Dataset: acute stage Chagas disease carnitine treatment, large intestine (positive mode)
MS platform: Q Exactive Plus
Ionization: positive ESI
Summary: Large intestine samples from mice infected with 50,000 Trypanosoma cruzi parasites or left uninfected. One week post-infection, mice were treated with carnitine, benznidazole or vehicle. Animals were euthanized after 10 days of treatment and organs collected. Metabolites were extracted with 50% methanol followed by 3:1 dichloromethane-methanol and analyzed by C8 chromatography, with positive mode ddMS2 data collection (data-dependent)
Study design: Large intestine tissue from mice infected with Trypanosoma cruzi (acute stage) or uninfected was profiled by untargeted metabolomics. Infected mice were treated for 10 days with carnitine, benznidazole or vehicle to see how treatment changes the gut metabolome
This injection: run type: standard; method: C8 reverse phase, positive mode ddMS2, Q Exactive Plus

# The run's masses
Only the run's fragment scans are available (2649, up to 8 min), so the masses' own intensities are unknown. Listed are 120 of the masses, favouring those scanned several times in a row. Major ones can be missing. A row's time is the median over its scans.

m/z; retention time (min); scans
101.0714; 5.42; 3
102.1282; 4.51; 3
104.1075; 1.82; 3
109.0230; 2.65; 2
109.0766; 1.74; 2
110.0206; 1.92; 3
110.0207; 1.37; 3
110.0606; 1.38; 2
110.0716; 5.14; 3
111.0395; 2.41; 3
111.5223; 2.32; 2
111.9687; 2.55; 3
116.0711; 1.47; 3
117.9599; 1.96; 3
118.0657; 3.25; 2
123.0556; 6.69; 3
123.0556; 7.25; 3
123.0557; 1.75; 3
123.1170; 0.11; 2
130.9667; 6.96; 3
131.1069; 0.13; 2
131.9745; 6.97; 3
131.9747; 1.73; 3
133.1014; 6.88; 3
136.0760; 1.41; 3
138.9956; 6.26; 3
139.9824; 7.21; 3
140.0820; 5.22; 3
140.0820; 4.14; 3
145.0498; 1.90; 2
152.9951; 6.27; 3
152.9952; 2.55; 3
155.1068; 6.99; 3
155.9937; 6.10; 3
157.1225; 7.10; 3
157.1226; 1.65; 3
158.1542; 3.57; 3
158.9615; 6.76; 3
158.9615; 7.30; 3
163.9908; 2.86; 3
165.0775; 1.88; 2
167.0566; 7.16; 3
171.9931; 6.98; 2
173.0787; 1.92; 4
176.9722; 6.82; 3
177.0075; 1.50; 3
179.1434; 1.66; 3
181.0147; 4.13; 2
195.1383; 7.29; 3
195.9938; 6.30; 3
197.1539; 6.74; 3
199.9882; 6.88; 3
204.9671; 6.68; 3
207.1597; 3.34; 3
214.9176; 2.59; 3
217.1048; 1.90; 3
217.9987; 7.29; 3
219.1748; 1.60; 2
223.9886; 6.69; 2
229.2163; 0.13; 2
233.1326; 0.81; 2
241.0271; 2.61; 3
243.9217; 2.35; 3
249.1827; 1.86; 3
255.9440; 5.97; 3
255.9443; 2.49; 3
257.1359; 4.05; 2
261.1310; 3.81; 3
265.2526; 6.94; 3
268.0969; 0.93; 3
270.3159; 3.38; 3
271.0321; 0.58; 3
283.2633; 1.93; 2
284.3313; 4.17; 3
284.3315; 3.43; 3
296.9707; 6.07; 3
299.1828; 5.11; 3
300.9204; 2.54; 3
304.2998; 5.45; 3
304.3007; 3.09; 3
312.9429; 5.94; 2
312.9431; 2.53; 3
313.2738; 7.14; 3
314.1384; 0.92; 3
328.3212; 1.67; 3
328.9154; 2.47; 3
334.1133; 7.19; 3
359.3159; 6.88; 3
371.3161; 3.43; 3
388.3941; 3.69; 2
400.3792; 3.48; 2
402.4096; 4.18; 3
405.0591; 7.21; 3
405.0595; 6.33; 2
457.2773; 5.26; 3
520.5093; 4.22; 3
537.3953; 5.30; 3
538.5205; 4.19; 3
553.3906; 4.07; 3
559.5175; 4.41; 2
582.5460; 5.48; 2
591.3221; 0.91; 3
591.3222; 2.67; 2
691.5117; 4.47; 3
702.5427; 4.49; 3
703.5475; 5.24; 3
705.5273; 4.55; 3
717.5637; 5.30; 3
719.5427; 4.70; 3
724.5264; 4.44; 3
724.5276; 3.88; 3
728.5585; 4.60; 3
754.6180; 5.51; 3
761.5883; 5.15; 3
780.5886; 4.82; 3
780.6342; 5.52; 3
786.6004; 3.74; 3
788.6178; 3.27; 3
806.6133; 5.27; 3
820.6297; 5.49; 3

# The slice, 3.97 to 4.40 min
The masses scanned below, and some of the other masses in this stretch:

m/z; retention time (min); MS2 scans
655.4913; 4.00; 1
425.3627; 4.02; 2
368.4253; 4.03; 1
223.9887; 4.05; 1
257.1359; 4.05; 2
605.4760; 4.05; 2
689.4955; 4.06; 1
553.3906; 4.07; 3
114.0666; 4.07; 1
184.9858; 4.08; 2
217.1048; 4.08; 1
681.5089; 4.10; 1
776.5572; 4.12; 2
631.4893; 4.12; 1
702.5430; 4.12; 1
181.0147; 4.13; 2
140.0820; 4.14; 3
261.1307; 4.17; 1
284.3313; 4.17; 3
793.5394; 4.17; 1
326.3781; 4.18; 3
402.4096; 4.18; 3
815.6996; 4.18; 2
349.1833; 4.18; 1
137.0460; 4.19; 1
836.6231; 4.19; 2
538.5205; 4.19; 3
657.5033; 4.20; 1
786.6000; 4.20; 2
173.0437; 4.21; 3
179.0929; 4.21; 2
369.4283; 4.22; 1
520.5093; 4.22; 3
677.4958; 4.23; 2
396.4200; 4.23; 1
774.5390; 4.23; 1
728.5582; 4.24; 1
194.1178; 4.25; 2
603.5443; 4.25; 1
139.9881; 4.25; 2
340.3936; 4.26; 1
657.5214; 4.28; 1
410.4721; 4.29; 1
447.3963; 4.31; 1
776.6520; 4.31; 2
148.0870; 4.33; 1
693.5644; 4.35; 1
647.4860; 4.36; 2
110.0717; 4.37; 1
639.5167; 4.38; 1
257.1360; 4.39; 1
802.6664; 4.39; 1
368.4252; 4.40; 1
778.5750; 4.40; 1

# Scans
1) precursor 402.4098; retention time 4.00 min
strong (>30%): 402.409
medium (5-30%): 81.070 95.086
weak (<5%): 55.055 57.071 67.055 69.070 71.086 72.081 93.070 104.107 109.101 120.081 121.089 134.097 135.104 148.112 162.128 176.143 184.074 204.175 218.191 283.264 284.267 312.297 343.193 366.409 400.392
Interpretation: By mass alone: 162.128 C11H16N+, 148.112 C10H14N+, 134.097 C9H12N+, 120.081 C8H10N+, 109.101 C8H13+, 104.107 C5H14NO+, 95.086 C7H11+, 93.070 C7H9+, 81.070 C6H9+, 72.081 C4H10N+, 71.086 C5H11+, 69.070 C5H9+, 67.055 C5H7+, 57.071 C4H9+, 55.055 C4H7+. Possible markers: 120.081 (phenylalanine immonium), 104.107 (choline). No confident formula. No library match.

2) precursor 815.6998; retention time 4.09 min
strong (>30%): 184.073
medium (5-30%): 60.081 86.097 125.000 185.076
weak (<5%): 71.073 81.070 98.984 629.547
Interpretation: Lipid: SM 42:1;O2 (C47H95N2O6P, [M+H]+). Only the total of carbons and double bonds is known.
Peak formulas, by exact mass: 184.073 C5H15NO4P+; 125.000 C2H6O4P+; 86.097 C5H12N+; 60.081 C3H10N+

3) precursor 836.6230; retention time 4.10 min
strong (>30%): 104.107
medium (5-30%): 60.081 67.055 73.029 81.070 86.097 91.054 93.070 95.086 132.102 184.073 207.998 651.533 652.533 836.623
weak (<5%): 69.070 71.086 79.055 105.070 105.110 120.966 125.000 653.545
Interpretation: By mass alone: 104.107 C5H14NO+, 95.086 C7H11+, 93.070 C7H9+, 91.054 C7H7+, 86.097 C5H12N+, 81.070 C6H9+, 73.029 C3H5O2+, 67.055 C5H7+, 60.081 C3H10N+. Possible markers: 104.107 (choline). No confident formula. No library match.

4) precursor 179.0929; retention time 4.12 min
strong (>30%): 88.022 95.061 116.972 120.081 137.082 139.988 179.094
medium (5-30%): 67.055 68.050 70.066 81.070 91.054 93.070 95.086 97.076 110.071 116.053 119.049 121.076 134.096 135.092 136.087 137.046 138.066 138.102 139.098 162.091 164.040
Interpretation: Likely formula C8H10N4O ([M+H]+, ion C8H11N4O+). A better scan would help confirm this.
Candidates for C8H10N4O [M+H]+, with the chance of each: Cc1nc(N)nc2c1CCC(=O)N2 0.07; Oc1cnc(N2C=CNCC2)nc1 (in silico) 0.03; not listed 0.90
Peak formulas, by exact mass: 179.094 C8H11N4O+ precursor; 162.091 C8H10N4+•; 138.066 C6H8N3O+ loss of C2H3N; 137.082 C6H9N4+ loss of C2H2O; 137.046 C5H5N4O+ loss of C3H6; 136.087 C7H10N3+ loss of HNCO; 121.076 C7H9N2+ loss of CH2N2O; 110.071 C5H8N3+ loss of C3H3NO; 97.076 C5H9N2+ loss of C3H2N2O; 95.061 C5H7N2+ loss of C3H4N2O; 81.070 C6H9+ loss of C2H2N4O; 70.066 C4H8N+; 68.050 C4H6N+; 67.055 C5H7+

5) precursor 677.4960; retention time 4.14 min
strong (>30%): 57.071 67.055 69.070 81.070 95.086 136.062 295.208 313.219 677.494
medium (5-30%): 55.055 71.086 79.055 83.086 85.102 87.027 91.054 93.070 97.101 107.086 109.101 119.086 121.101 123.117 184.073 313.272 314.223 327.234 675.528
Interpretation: By mass alone: 123.117 C9H15+, 121.101 C9H13+, 119.086 C9H11+, 109.101 C8H13+, 107.086 C8H11+, 97.101 C7H13+, 95.086 C7H11+, 93.070 C7H9+, 91.054 C7H7+, 85.102 C6H13+, 83.086 C6H11+, 81.070 C6H9+, 79.055 C6H7+, 71.086 C5H11+, 69.070 C5H9+, 67.055 C5H7+, 57.071 C4H9+, 55.055 C4H7+. Possible markers: 91.054 (benzyl or tropylium). No confident formula. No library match.

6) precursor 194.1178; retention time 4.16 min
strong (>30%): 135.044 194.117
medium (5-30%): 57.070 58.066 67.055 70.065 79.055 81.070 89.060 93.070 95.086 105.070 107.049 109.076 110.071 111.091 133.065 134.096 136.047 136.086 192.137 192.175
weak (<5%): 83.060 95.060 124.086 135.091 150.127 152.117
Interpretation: Likely formula C11H15NO2 ([M+H]+, ion C11H16NO2+).
Peak formulas, by exact mass: 194.117 C11H16NO2+ precursor; 150.127 C10H16N+ loss of CO2; 135.044 C8H7O2+ loss of C3H9N; 134.096 C9H12N+ loss of C2H4O2; 133.065 C9H9O+ loss of C2H7NO; 107.049 C7H7O+ loss of C4H9NO; 105.070 C8H9+ loss of C3H7NO2; 95.086 C7H11+ loss of C4H5NO2; 93.070 C7H9+; 81.070 C6H9+; 79.055 C6H7+; 70.065 C4H8N+; 67.055 C5H7+; 58.066 C3H8N+; 57.070 C4H9+

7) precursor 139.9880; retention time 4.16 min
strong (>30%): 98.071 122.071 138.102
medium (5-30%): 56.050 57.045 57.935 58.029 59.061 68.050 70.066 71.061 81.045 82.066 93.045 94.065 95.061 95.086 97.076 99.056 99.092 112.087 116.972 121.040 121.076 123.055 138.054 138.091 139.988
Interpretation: No confident formula. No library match.

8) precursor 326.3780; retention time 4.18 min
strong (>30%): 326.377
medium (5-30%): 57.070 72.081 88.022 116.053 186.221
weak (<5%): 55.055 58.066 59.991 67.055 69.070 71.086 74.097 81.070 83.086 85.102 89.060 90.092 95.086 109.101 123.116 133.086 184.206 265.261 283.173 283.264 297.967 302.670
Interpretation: Ion formula C22H48N+; adduct and structure open.
Peak formulas, by exact mass: 326.377 C22H48N+ precursor; 186.221 C12H28N+; 184.206 C12H26N+; 85.102 C6H13+; 83.086 C6H11+; 74.097 C4H12N+; 72.081 C4H10N+; 71.086 C5H11+; 69.070 C5H9+; 58.066 C3H8N+; 57.070 C4H9+; 55.055 C4H7+

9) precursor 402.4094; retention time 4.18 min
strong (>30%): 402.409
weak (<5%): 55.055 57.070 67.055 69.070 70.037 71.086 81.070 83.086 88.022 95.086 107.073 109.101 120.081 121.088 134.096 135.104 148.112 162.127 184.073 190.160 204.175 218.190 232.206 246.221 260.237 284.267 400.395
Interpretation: Ranked ion formulas (unconfirmed): C28H52N+, score 0.77. Assuming C28H52N+: assigned ions: 260.237 C18H30N+, 246.221 C17H28N+, 232.206 C16H26N+, 218.190 C15H24N+, 204.175 C14H22N+, 190.160 C13H20N+, 162.127 C11H16N+, 148.112 C10H14N+, 134.096 C9H12N+, 120.081 C8H10N+, 109.101 C8H13+, 95.086 C7H11+, 83.086 C6H11+, 81.070 C6H9+, 71.086 C5H11+, 69.070 C5H9+, 67.055 C5H7+, 57.070 C4H9+, 55.055 C4H7+. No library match.

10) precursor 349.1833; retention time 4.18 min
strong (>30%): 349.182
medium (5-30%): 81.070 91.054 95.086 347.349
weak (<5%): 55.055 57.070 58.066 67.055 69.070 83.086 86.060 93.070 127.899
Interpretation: By mass alone: 95.086 C7H11+, 93.070 C7H9+, 91.054 C7H7+, 86.060 C4H8NO+, 83.086 C6H11+, 81.070 C6H9+, 69.070 C5H9+, 67.055 C5H7+, 58.066 C3H8N+, 57.070 C4H9+, 55.055 C4H7+. Possible markers: 91.054 (benzyl or tropylium). No confident formula. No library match.

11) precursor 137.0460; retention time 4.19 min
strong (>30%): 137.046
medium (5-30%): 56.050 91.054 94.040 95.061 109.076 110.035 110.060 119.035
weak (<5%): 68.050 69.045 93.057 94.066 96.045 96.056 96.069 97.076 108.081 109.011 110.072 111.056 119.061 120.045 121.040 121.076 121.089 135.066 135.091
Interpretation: Likely formula C5H4N4O ([M+H]+, ion C5H5N4O+).

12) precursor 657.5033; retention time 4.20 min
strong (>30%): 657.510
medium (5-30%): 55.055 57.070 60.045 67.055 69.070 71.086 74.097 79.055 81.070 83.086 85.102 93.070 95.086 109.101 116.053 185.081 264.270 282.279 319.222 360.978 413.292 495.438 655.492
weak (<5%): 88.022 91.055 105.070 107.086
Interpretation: Ion formula C39H70NaO6+; adduct and structure open.
Peak formulas, by exact mass: 657.510 C39H70NaO6+ precursor; 495.438 C29H60NaO4+; 413.292 C23H41O6+; 185.081 C9H13O4+; 109.101 C8H13+; 107.086 C8H11+; 105.070 C8H9+; 95.086 C7H11+; 93.070 C7H9+; 91.055 C7H7+; 85.102 C6H13+; 83.086 C6H11+; 81.070 C6H9+; 79.055 C6H7+; 71.086 C5H11+; 69.070 C5H9+; 67.055 C5H7+; 57.070 C4H9+; 55.055 C4H7+

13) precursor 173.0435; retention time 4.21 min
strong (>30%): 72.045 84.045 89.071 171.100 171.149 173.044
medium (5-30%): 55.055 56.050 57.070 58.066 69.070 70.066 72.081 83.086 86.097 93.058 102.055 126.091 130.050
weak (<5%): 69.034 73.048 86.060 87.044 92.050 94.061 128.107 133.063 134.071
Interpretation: Tentative composition C6H6N4NaO+. This ion alone may not settle the call. Much of the strong signal is not assigned to this ion.

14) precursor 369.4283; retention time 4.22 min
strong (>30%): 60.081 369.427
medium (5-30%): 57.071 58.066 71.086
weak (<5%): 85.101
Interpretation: Tentative composition C25H54N+. The selected precursor is its M+1 isotope peak.

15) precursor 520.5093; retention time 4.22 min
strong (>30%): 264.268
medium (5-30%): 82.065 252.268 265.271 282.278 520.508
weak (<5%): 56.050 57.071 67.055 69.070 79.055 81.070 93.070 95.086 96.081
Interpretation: The fragments point to ceramide: Cer 18:1;O2/16:0, C34H67NO3, [M+H-H2O]+.
Peak formulas, by exact mass: 520.508 C34H66NO2+ precursor; 282.278 C18H36NO+; 252.268 C17H34N+; 96.081 C6H10N+; 95.086 C7H11+; 82.065 C5H8N+; 81.070 C6H9+; 79.055 C6H7+; 67.055 C5H7+; 56.050 C3H6N+

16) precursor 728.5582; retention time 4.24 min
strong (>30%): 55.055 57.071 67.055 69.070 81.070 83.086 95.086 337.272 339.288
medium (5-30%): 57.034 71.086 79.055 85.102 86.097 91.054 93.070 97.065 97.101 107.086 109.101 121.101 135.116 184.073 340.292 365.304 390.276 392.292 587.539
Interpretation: Ion formula C41H79NO7P+; adduct and structure open. Likely class: Glycerophospholipids.
Peak formulas, by exact mass: 587.539 C39H71O3+; 392.292 C20H43NO4P+; 390.276 C20H41NO4P+; 365.304 C23H41O3+; 339.288 C21H39O3+; 184.073 C5H15NO4P+; 135.116 C10H15+; 121.101 C9H13+; 109.101 C8H13+; 107.086 C8H11+; 97.101 C7H13+; 97.065 C6H9O+; 95.086 C7H11+; 93.070 C7H9+; 91.054 C7H7+; 86.097 C5H12N+; 85.102 C6H13+; 83.086 C6H11+; 81.070 C6H9+; 79.055 C6H7+; 71.086 C5H11+; 69.070 C5H9+; 67.055 C5H7+; 57.071 C4H9+; 57.034 C3H5O+; 55.055 C4H7+

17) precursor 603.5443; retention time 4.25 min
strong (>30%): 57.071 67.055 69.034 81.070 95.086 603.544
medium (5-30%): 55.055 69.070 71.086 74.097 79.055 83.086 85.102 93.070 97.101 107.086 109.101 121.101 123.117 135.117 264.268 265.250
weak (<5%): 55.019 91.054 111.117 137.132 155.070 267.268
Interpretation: By mass alone: 137.132 C10H17+, 135.117 C10H15+, 123.117 C9H15+, 121.101 C9H13+, 111.117 C8H15+, 109.101 C8H13+, 107.086 C8H11+, 97.101 C7H13+, 95.086 C7H11+, 93.070 C7H9+, 91.054 C7H7+, 85.102 C6H13+, 83.086 C6H11+, 81.070 C6H9+, 79.055 C6H7+, 74.097 C4H12N+, 71.086 C5H11+, 69.070 C5H9+, 69.034 C4H5O+, 67.055 C5H7+, 57.071 C4H9+, 55.055 C4H7+. Ranked ion formulas (unconfirmed): C38H71N2O3+, score 0.26. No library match.

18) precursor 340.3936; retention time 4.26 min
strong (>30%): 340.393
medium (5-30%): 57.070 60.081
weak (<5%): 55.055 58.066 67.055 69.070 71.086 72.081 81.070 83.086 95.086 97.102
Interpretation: Ion formula C23H50N+; adduct and structure open.
Peak formulas, by exact mass: 340.393 C23H50N+ precursor; 83.086 C6H11+; 71.086 C5H11+; 69.070 C5H9+; 60.081 C3H10N+; 58.066 C3H8N+; 57.070 C4H9+; 55.055 C4H7+

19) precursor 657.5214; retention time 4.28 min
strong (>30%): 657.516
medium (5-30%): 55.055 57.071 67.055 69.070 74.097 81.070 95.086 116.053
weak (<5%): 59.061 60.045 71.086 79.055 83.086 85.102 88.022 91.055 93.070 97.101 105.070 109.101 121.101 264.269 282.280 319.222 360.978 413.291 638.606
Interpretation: By mass alone: 121.101 C9H13+, 109.101 C8H13+, 105.070 C8H9+, 97.101 C7H13+, 95.086 C7H11+, 93.070 C7H9+, 91.055 C7H7+, 85.102 C6H13+, 83.086 C6H11+, 81.070 C6H9+, 79.055 C6H7+, 74.097 C4H12N+, 71.086 C5H11+, 69.070 C5H9+, 67.055 C5H7+, 60.045 C2H6NO+, 59.061 C2H7N2+, 57.071 C4H9+, 55.055 C4H7+. Possible markers: 91.055 (benzyl or tropylium). No confident formula. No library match.

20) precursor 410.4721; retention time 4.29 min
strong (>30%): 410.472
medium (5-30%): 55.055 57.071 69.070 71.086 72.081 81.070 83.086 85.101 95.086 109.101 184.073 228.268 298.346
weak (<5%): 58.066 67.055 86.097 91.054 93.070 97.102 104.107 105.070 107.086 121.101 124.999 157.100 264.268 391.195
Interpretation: Ranked ion formulas (unconfirmed): C28H60N+, score 0.82. Assuming C28H60N+: assigned ions: 298.346 C20H44N+, 228.268 C15H34N+, 97.102 C7H13+, 86.097 C5H12N+, 85.101 C6H13+, 83.086 C6H11+, 72.081 C4H10N+, 71.086 C5H11+, 69.070 C5H9+, 58.066 C3H8N+, 57.071 C4H9+, 55.055 C4H7+. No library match.

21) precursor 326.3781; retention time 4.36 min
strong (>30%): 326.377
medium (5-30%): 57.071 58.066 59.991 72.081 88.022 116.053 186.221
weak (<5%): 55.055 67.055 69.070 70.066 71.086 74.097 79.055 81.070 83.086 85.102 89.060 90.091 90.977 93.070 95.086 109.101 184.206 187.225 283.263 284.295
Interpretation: Ion formula C22H48N+; adduct and structure open.

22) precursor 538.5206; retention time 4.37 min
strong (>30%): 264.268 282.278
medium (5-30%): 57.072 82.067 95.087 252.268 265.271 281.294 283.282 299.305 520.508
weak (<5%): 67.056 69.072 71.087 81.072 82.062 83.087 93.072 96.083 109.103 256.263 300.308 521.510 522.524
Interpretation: Comes out with scan 15, and together they fit one molecule, C34H67NO3, as [M+H-H2O]+ there and [M+H]+ here. Lipid: Cer 18:1;O2/16:0 (C34H67NO3, [M+H]+).
Peak formulas, by exact mass: 520.508 C34H66NO2+ loss of H2O; 264.268 C18H34N+

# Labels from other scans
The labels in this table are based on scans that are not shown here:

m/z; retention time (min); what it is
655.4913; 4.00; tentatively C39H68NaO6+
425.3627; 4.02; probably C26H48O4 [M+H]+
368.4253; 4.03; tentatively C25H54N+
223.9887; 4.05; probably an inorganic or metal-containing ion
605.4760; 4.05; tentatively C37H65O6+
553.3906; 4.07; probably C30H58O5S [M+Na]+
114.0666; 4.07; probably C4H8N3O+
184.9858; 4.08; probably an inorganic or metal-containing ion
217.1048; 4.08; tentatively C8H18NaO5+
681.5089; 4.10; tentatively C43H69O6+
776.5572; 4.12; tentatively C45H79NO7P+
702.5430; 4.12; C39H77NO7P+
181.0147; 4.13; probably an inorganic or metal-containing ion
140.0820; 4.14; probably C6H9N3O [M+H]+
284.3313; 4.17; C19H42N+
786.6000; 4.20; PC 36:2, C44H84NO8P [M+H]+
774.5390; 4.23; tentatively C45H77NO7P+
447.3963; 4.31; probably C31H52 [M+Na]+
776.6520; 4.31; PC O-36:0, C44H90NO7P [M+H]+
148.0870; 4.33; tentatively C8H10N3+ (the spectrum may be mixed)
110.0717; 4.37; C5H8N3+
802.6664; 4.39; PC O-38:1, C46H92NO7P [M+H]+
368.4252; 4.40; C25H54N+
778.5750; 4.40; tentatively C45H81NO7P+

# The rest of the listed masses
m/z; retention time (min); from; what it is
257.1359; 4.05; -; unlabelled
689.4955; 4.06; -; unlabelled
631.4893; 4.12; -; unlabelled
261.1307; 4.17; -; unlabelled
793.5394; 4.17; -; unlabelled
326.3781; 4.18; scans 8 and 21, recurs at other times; C22H48N+ (perhaps background, or a peak's tail)
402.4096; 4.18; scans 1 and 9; unlabelled
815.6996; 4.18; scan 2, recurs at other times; SM 42:1;O2, C47H95N2O6P [M+H]+ (perhaps background, or a peak's tail)
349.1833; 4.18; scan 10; unlabelled
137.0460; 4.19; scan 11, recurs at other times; probably C5H4N4O [M+H]+ (perhaps background, or a peak's tail)
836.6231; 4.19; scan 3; unlabelled
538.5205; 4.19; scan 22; Cer 18:1;O2/16:0, C34H67NO3 [M+H]+
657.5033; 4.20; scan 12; C39H70NaO6+
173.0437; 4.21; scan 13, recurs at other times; tentatively C6H6N4NaO+ (the spectrum may be mixed) (perhaps background, or a peak's tail)
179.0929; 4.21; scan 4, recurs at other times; probably C8H10N4O [M+H]+ (perhaps background, or a peak's tail)
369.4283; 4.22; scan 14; perhaps an isotope peak of C25H54N+
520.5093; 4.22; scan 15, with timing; probably [M+H-H2O]+ of the molecule that gives 538.5205 (Cer 18:1;O2/16:0)
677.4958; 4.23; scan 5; unlabelled
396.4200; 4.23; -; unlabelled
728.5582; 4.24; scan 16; C41H79NO7P+
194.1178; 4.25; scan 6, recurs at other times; probably C11H15NO2 [M+H]+ (perhaps background, or a peak's tail)
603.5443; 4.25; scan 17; unlabelled
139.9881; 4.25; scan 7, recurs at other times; unlabelled (perhaps background, or a peak's tail)
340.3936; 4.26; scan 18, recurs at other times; C23H50N+ (perhaps background, or a peak's tail)
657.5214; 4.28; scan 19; unlabelled
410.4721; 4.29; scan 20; unlabelled
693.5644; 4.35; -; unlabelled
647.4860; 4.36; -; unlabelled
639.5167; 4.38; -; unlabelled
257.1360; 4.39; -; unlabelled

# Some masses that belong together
- At 4.19 min, 2 masses probably come from one molecule, Cer 18:1;O2/16:0 (C34H67NO3): 538.5205 [M+H]+ and 520.5093 [M+H-H2O]+.